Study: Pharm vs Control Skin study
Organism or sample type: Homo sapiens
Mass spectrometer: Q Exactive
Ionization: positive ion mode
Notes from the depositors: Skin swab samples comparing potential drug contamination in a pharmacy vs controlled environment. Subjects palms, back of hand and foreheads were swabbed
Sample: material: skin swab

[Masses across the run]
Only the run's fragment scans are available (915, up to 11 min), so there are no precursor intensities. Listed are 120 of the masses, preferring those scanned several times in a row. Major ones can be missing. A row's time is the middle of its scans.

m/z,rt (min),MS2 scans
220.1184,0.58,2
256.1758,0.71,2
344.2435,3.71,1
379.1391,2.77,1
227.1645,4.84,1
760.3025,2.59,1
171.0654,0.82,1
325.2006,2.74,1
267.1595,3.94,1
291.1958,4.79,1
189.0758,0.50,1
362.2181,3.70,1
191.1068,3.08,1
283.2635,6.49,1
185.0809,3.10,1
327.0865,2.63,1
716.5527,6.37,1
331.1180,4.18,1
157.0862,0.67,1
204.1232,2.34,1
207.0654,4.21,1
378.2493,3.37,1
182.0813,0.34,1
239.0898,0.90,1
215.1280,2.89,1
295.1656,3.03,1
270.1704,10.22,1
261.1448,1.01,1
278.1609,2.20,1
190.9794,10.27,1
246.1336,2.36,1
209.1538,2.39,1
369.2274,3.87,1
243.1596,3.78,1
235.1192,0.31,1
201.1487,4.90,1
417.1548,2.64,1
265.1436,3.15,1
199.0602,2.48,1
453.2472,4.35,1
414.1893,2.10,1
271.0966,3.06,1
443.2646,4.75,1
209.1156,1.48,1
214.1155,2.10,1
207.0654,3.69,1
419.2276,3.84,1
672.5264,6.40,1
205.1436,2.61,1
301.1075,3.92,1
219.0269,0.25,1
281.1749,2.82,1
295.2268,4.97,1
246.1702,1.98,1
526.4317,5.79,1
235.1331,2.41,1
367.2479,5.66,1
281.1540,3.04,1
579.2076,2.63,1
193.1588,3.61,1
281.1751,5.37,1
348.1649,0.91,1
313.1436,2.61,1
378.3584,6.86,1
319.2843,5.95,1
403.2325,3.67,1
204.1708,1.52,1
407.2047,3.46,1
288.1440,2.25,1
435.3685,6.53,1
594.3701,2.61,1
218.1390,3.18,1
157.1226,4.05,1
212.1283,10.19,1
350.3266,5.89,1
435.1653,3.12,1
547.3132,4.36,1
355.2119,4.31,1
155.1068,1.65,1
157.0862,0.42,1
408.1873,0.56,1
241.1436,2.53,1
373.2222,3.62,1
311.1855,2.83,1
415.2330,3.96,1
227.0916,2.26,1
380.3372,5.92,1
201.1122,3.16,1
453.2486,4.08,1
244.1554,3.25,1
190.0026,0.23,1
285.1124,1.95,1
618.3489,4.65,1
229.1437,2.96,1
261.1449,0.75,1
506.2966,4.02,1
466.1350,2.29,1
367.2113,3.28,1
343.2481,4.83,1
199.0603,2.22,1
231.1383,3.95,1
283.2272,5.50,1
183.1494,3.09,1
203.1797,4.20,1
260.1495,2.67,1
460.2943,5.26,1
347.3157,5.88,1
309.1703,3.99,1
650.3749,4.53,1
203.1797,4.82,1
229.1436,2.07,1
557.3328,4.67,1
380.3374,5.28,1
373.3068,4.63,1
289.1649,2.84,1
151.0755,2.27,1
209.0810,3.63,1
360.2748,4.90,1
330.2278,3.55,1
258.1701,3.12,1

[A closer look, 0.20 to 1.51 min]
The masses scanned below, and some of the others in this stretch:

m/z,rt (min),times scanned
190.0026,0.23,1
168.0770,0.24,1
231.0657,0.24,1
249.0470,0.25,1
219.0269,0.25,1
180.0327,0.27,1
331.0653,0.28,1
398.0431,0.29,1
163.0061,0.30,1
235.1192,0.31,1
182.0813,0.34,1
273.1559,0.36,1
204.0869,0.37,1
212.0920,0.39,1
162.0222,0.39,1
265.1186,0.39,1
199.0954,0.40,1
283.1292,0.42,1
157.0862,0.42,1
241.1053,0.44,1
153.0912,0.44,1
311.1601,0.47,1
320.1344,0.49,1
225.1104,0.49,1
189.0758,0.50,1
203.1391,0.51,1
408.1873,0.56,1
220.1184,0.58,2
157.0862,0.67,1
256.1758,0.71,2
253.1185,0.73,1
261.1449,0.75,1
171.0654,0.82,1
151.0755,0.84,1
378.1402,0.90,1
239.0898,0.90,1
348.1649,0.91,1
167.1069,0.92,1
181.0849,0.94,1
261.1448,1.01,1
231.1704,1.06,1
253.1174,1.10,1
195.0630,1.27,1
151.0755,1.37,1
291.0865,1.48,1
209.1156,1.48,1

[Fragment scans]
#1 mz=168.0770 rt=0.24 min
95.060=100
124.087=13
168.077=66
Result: Likely Spinacine, O=C(O)C1Cc2[nH]cnc2CN1 (C7H9N3O2, [M+H]+).
Possible structures for C7H9N3O2 [M+H]+ (probability):
Spinacine, O=C(O)C1Cc2[nH]cnc2CN1, p=0.85
none of these, p=0.15
Annotated peaks:
95.060 = C5H7N2+ (C2H3NO2 lost)
124.087 = C6H10N3+ (CO2 lost)
168.077 = C7H10N3O2+ (precursor)

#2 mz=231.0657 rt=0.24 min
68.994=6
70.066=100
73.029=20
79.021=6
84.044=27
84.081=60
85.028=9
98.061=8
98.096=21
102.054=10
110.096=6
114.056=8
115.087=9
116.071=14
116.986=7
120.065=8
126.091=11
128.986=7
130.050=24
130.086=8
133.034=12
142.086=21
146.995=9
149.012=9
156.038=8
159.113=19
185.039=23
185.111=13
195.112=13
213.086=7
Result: By mass alone: 126.091 C7H12NO+, 116.071 C5H10NO2+, 115.087 C5H11N2O+, 114.056 C5H8NO2+, 98.096 C6H12N+, 98.061 C5H8NO+, 85.028 C4H5O2+, 84.081 C5H10N+, 84.044 C4H6NO+, 73.029 C3H5O2+, 70.066 C4H8N+. Often a marker: 84.081 (lysine or pipecolate immonium), 84.044 (glutamate or glutamine fragment), 70.066 (proline immonium); isomers are possible.

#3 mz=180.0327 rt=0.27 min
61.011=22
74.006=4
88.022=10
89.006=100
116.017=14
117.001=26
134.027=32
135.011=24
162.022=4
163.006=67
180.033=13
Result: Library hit: S-carboxymethyl-l-cysteine; C5H9NO4S; [M+H]+; C(SCC(N)C(=O)O)C(=O)O.
Annotated peaks:
61.011 = C2H5S+
74.006 = C2H4NS+
88.022 = C3H6NS+ (C2H4O4 lost)
89.006 = C3H5OS+ (C2H5NO3 lost)
116.017 = C4H6NOS+ (CH2O2 + H2O lost)
117.001 = C4H5O2S+ (CH5NO2 lost)
134.027 = C4H8NO2S+ (CH2O2 lost)
135.011 = C4H7O3S+ (CH3NO lost)
162.022 = C5H8NO3S+ (H2O lost)
163.006 = C5H7O4S+ (NH3 lost)
180.033 = C5H10NO4S+ (precursor)

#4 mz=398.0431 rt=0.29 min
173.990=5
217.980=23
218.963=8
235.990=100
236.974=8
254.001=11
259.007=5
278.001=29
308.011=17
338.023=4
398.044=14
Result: Precursor loses C6H10O5 to 235.990, C6H12O6 to 217.980.

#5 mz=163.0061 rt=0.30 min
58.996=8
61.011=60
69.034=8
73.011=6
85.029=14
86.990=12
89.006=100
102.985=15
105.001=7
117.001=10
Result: Comes out with scan 3, and together they fit one molecule, C5H9NO4S, as [M+H]+ there and [M+H-NH3]+ here. That would make the ion C5H7O4S+.
Annotated peaks:
58.996 = C2H3S+
61.011 = C2H5S+
69.034 = C4H5O+ (CH2O3S lost)
73.011 = C3H5S+ (C2H2O4 lost)
85.029 = C4H5O2+ (CH2O2S lost)
86.990 = C3H3OS+ (C2H4O3 lost)
89.006 = C3H5OS+ (C2H2O3 lost)
102.985 = C3H3O2S+ (C2H4O2 lost)
105.001 = C3H5O2S+ (C2H2O2 lost)
117.001 = C4H5O2S+ (CH2O2 lost)

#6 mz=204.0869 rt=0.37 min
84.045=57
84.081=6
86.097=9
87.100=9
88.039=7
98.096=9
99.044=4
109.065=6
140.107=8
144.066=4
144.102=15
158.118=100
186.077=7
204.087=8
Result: Composition C8H14NO5+; not identified further. Much of the strong signal is not assigned to this ion.

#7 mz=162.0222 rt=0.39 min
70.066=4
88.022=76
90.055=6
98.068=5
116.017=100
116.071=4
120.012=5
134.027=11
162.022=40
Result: Composition C5H8NO3S+; not identified further.
Annotated peaks:
70.066 = C4H8N+ (CO3S lost)
88.022 = C3H6NS+ (C2H2O3 lost)
90.055 = C3H8NO2+ (C2OS lost)
116.017 = C4H6NOS+ (CH2O2 lost)
120.012 = C3H6NO2S+ (C2H2O lost)
134.027 = C4H8NO2S+ (CO lost)
162.022 = C5H8NO3S+ (precursor)

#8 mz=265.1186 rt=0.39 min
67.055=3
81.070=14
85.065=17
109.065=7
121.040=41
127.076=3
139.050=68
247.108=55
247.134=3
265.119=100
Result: Composition C13H17N2O4+; not identified further.
Annotated peaks:
67.055 = C5H7+
81.070 = C6H9+
85.065 = C5H9O+
109.065 = C7H9O+
121.040 = C6H5N2O+
127.076 = C7H11O2+
139.050 = C6H7N2O2+
247.108 = C13H15N2O3+ (H2O lost)
265.119 = C13H17N2O4+ (precursor)

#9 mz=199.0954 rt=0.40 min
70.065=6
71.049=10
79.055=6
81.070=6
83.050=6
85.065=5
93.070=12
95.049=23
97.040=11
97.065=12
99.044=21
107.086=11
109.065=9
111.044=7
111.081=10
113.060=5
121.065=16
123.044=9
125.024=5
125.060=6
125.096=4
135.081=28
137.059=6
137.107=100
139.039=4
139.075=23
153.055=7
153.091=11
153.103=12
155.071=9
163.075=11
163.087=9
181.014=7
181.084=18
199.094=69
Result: Precursor loses H2O to 181.084, 2 H2O to 163.075, CH2O2 to 153.091, C2H4O2 to 139.075. By mass alone: 155.071 C8H11O3+, 153.055 C8H9O3+, 135.081 C9H11O+, 125.060 C7H9O2+, 125.024 C6H5O3+, 123.044 C7H7O2+, 121.065 C8H9O+, 111.081 C7H11O+, 111.044 C6H7O2+, 109.065 C7H9O+, 107.086 C8H11+, 99.044 C5H7O2+, 97.065 C6H9O+, 95.049 C6H7O+, 93.070 C7H9+, 85.065 C5H9O+, 83.050 C5H7O+, 81.070 C6H9+, 79.055 C6H7+, 71.049 C4H7O+, 70.065 C4H8N+.

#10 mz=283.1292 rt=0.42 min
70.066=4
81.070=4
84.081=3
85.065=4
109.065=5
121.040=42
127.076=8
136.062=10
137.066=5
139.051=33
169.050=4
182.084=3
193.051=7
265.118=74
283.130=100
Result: Ion formula probably C13H19N2O5+.
Annotated peaks:
70.066 = C4H8N+
81.070 = C6H9+
84.081 = C5H10N+
85.065 = C5H9O+
109.065 = C7H9O+
121.040 = C6H5N2O+
127.076 = C7H11O2+
139.051 = C6H7N2O2+
169.050 = C8H9O4+
193.051 = C10H9O4+ (C3H10N2O lost)
265.118 = C13H17N2O4+ (H2O lost)
283.130 = C13H19N2O5+ (precursor)

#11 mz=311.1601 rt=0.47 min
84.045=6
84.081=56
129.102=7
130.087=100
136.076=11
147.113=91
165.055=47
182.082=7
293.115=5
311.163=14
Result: C15H23N2O5+; most likely C15H22N2O5 as [M+H]+. No structure assigned. Likely class: Carboxylic acids and derivatives.
Possible structures for C15H22N2O5 [M+H]+ (probability):
NCCCCC(NC(Cc1ccc(O)cc1)C(=O)O)C(=O)O, p=0.28
NC(CCCCNC(Cc1ccc(O)cc1)C(=O)O)C(=O)O, p=0.21
none of these, p=0.51
Annotated peaks:
84.045 = C4H6NO+
84.081 = C5H10N+
129.102 = C6H13N2O+
130.087 = C6H12NO2+
136.076 = C8H10NO+
147.113 = C6H15N2O2+
165.055 = C9H9O3+
182.082 = C9H12NO3+
311.163 = C15H23N2O5+ (precursor)

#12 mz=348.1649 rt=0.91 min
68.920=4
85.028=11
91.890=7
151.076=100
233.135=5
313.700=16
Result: Ion formula probably C15H26NO8+. A better scan would help confirm this.
Possible structures for C15H22O8 [M+NH4]+ (probability):
1-(p-Hydroxyphenyl)propylene glycol 4'-glucoside, CC(O)C(O)c1ccc(OC2OC(CO)C(O)C(O)C2O)cc1, p=0.12
none of these, p=0.88
Annotated peaks:
85.028 = C4H5O2+
151.076 = C9H11O2+

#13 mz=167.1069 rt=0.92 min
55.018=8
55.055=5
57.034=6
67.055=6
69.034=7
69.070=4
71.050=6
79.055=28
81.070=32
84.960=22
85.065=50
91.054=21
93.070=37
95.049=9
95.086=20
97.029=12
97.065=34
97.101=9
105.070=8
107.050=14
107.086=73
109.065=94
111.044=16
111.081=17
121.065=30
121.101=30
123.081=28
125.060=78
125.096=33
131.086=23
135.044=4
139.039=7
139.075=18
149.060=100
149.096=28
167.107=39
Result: Composition C10H15O2+; not identified further.
Annotated peaks:
55.018 = C3H3O+
55.055 = C4H7+
57.034 = C3H5O+
67.055 = C5H7+
69.034 = C4H5O+ (C6H10O lost)
69.070 = C5H9+ (C5H6O2 lost)
71.050 = C4H7O+ (C6H8O lost)
79.055 = C6H7+ (C4H8O2 lost)
81.070 = C6H9+ (C4H6O2 lost)
85.065 = C5H9O+ (C5H6O lost)
91.054 = C7H7+ (C3H8O2 lost)
93.070 = C7H9+ (C3H6O2 lost)
95.049 = C6H7O+ (C4H8O lost)
95.086 = C7H11+ (C3H4O2 lost)
97.029 = C5H5O2+ (C5H10 lost)
97.065 = C6H9O+ (C4H6O lost)
97.101 = C7H13+ (C3H2O2 lost)
105.070 = C8H9+ (C2H6O2 lost)
107.050 = C7H7O+ (C3H8O lost)
107.086 = C8H11+ (C2H4O2 lost)
109.065 = C7H9O+ (C3H6O lost)
111.044 = C6H7O2+ (C4H8 lost)
111.081 = C7H11O+ (C3H4O lost)
121.065 = C8H9O+ (C2H6O lost)
121.101 = C9H13+ (CH2O2 lost)
125.060 = C7H9O2+ (C3H6 lost)
125.096 = C8H13O+ (C2H2O lost)
131.086 = C10H11+ (2 H2O lost)
139.075 = C8H11O2+ (C2H4 lost)
149.096 = C10H13O+ (H2O lost)
167.107 = C10H15O2+ (precursor)

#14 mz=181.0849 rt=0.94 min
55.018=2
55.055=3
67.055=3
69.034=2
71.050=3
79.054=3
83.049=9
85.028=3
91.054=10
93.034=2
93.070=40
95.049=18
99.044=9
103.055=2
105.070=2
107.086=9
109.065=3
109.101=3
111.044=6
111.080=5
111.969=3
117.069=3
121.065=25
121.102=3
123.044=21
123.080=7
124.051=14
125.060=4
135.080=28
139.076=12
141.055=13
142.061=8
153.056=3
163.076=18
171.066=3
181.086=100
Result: Ion formula probably C10H13O3+.
Annotated peaks:
55.018 = C3H3O+
55.055 = C4H7+
67.055 = C5H7+
69.034 = C4H5O+
71.050 = C4H7O+
79.054 = C6H7+
83.049 = C5H7O+ (C5H6O2 lost)
85.028 = C4H5O2+ (C6H8O lost)
91.054 = C7H7+ (C3H6O3 lost)
93.034 = C6H5O+ (C4H8O2 lost)
93.070 = C7H9+ (C3H4O3 lost)
95.049 = C6H7O+ (C4H6O2 lost)
99.044 = C5H7O2+ (C5H6O lost)
103.055 = C8H7+ (C2H6O3 lost)
105.070 = C8H9+ (C2H4O3 lost)
107.086 = C8H11+ (C2H2O3 lost)
109.065 = C7H9O+ (C3H4O2 lost)
109.101 = C8H13+ (C2O3 lost)
111.044 = C6H7O2+ (C4H6O lost)
111.080 = C7H11O+ (C3H2O2 lost)
117.069 = C9H9+ (CH2O2 + H2O lost)
121.065 = C8H9O+ (C2H4O2 lost)
123.044 = C7H7O2+ (C3H6O lost)
125.060 = C7H9O2+ (C3H4O lost)
135.080 = C9H11O+ (CH2O2 lost)
139.076 = C8H11O2+ (C2H2O lost)
141.055 = C7H9O3+ (C3H4 lost)
153.056 = C8H9O3+ (C2H4 lost)
163.076 = C10H11O2+ (H2O lost)
181.086 = C10H13O3+ (precursor)

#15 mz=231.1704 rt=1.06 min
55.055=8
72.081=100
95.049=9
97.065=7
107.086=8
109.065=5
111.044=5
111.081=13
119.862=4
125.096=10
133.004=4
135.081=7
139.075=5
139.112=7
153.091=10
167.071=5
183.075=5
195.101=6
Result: C11H23N2O3+; most likely C11H22N2O3 as [M+H]+. No structure assigned.
Possible structures for C11H22N2O3 [M+H]+ (probability):
Valylleucine, CC(C)CC(NC(=O)C(N)C(C)C)C(=O)O, p=0.07
ValylIsoleucine, CCC(C)C(NC(=O)C(N)C(C)C)C(=O)O, p=0.04
none of these, p=0.89
Annotated peaks:
55.055 = C4H7+
72.081 = C4H10N+
95.049 = C6H7O+
97.065 = C6H9O+
107.086 = C8H11+
109.065 = C7H9O+
111.044 = C6H7O2+
111.081 = C7H11O+
125.096 = C8H13O+
135.081 = C9H11O+
139.075 = C8H11O2+
139.112 = C9H15O+ (C2H8N2O2 lost)
153.091 = C9H13O2+

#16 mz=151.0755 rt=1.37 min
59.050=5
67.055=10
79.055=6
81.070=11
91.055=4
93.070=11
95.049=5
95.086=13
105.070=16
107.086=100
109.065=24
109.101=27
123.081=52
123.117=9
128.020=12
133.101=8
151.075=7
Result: Composition C9H11O2+; not identified further. A better scan would help confirm this.
Annotated peaks:
59.050 = C3H7O+ (C6H4O lost)
67.055 = C5H7+ (C4H4O2 lost)
79.055 = C6H7+ (C3H4O2 lost)
81.070 = C6H9+ (C3H2O2 lost)
91.055 = C7H7+ (C2H4O2 lost)
93.070 = C7H9+ (C2H2O2 lost)
95.049 = C6H7O+ (C3H4O lost)
95.086 = C7H11+ (C2O2 lost)
105.070 = C8H9+ (CH2O2 lost)
107.086 = C8H11+ (CO2 lost)
109.065 = C7H9O+ (C2H2O lost)
151.075 = C9H11O2+ (precursor)

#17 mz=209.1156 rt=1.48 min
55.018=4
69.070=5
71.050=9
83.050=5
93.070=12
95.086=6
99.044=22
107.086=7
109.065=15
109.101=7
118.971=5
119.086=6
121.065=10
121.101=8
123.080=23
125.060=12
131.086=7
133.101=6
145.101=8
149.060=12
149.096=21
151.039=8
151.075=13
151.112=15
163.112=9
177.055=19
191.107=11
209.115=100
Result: Ion formula probably C10H18NaO3+. The call may need more than this one scan.
Annotated peaks:
55.018 = C3H3O+
69.070 = C5H9+
71.050 = C4H7O+
83.050 = C5H7O+
93.070 = C7H9+
95.086 = C7H11+
99.044 = C5H7O2+
107.086 = C8H11+
109.065 = C7H9O+
109.101 = C8H13+
119.086 = C9H11+
121.065 = C8H9O+
121.101 = C9H13+
125.060 = C7H9O2+
131.086 = C10H11+
133.101 = C10H13+
149.096 = C10H13O+
151.112 = C10H15O+
209.115 = C10H18NaO3+ (precursor)

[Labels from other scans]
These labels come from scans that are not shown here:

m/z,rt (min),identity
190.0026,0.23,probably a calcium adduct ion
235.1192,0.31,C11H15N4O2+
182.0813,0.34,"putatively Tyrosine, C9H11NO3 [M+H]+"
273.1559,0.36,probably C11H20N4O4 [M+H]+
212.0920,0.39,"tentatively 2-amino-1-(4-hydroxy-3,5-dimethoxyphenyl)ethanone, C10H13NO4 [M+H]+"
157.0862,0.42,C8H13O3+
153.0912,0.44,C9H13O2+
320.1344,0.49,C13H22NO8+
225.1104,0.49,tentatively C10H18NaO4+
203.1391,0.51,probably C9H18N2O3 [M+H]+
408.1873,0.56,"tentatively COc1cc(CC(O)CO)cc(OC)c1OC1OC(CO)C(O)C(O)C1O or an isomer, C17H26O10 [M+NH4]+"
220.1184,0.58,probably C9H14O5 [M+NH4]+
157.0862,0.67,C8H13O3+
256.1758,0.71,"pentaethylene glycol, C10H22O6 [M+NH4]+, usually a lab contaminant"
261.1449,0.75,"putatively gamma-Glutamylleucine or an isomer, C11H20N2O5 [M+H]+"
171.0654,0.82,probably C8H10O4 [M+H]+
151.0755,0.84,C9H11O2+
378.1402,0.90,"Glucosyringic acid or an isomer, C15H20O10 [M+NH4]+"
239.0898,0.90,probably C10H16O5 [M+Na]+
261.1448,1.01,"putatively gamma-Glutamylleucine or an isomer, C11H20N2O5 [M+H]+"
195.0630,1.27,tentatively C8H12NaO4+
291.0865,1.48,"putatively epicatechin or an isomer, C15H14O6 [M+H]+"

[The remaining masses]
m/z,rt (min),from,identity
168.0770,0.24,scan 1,"likely Spinacine, C7H9N3O2 [M+H]+"
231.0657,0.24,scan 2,unassigned
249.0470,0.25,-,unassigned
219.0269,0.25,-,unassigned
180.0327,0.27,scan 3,"putatively S-carboxymethyl-l-cysteine, C5H9NO4S [M+H]+"
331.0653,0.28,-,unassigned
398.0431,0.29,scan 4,unassigned
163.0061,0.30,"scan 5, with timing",probably [M+H-NH3]+ of the molecule that gives 180.0327 (putatively S-carboxymethyl-l-cysteine)
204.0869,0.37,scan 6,probably C8H14NO5+ (the spectrum may be mixed)
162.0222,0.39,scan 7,C5H8NO3S+
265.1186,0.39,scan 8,C13H17N2O4+
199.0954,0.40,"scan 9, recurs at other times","unassigned (perhaps background, or a peak's tail)"
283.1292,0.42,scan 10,tentatively C13H19N2O5+
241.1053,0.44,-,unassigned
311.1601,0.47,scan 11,probably C15H22N2O5 [M+H]+
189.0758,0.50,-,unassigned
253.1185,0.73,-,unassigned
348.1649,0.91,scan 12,tentatively C15H26NO8+
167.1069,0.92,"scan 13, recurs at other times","C10H15O2+ (perhaps background, or a peak's tail)"
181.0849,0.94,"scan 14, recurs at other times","tentatively C10H13O3+ (perhaps background, or a peak's tail)"
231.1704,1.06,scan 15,probably C11H22N2O3 [M+H]+
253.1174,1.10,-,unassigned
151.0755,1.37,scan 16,probably C9H11O2+
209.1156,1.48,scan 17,tentatively C10H18NaO3+

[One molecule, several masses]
- At 0.27 min, 2 masses probably come from one molecule, putatively S-carboxymethyl-l-cysteine (C5H9NO4S): 180.0327 [M+H]+ and 163.0061 [M+H-NH3]+.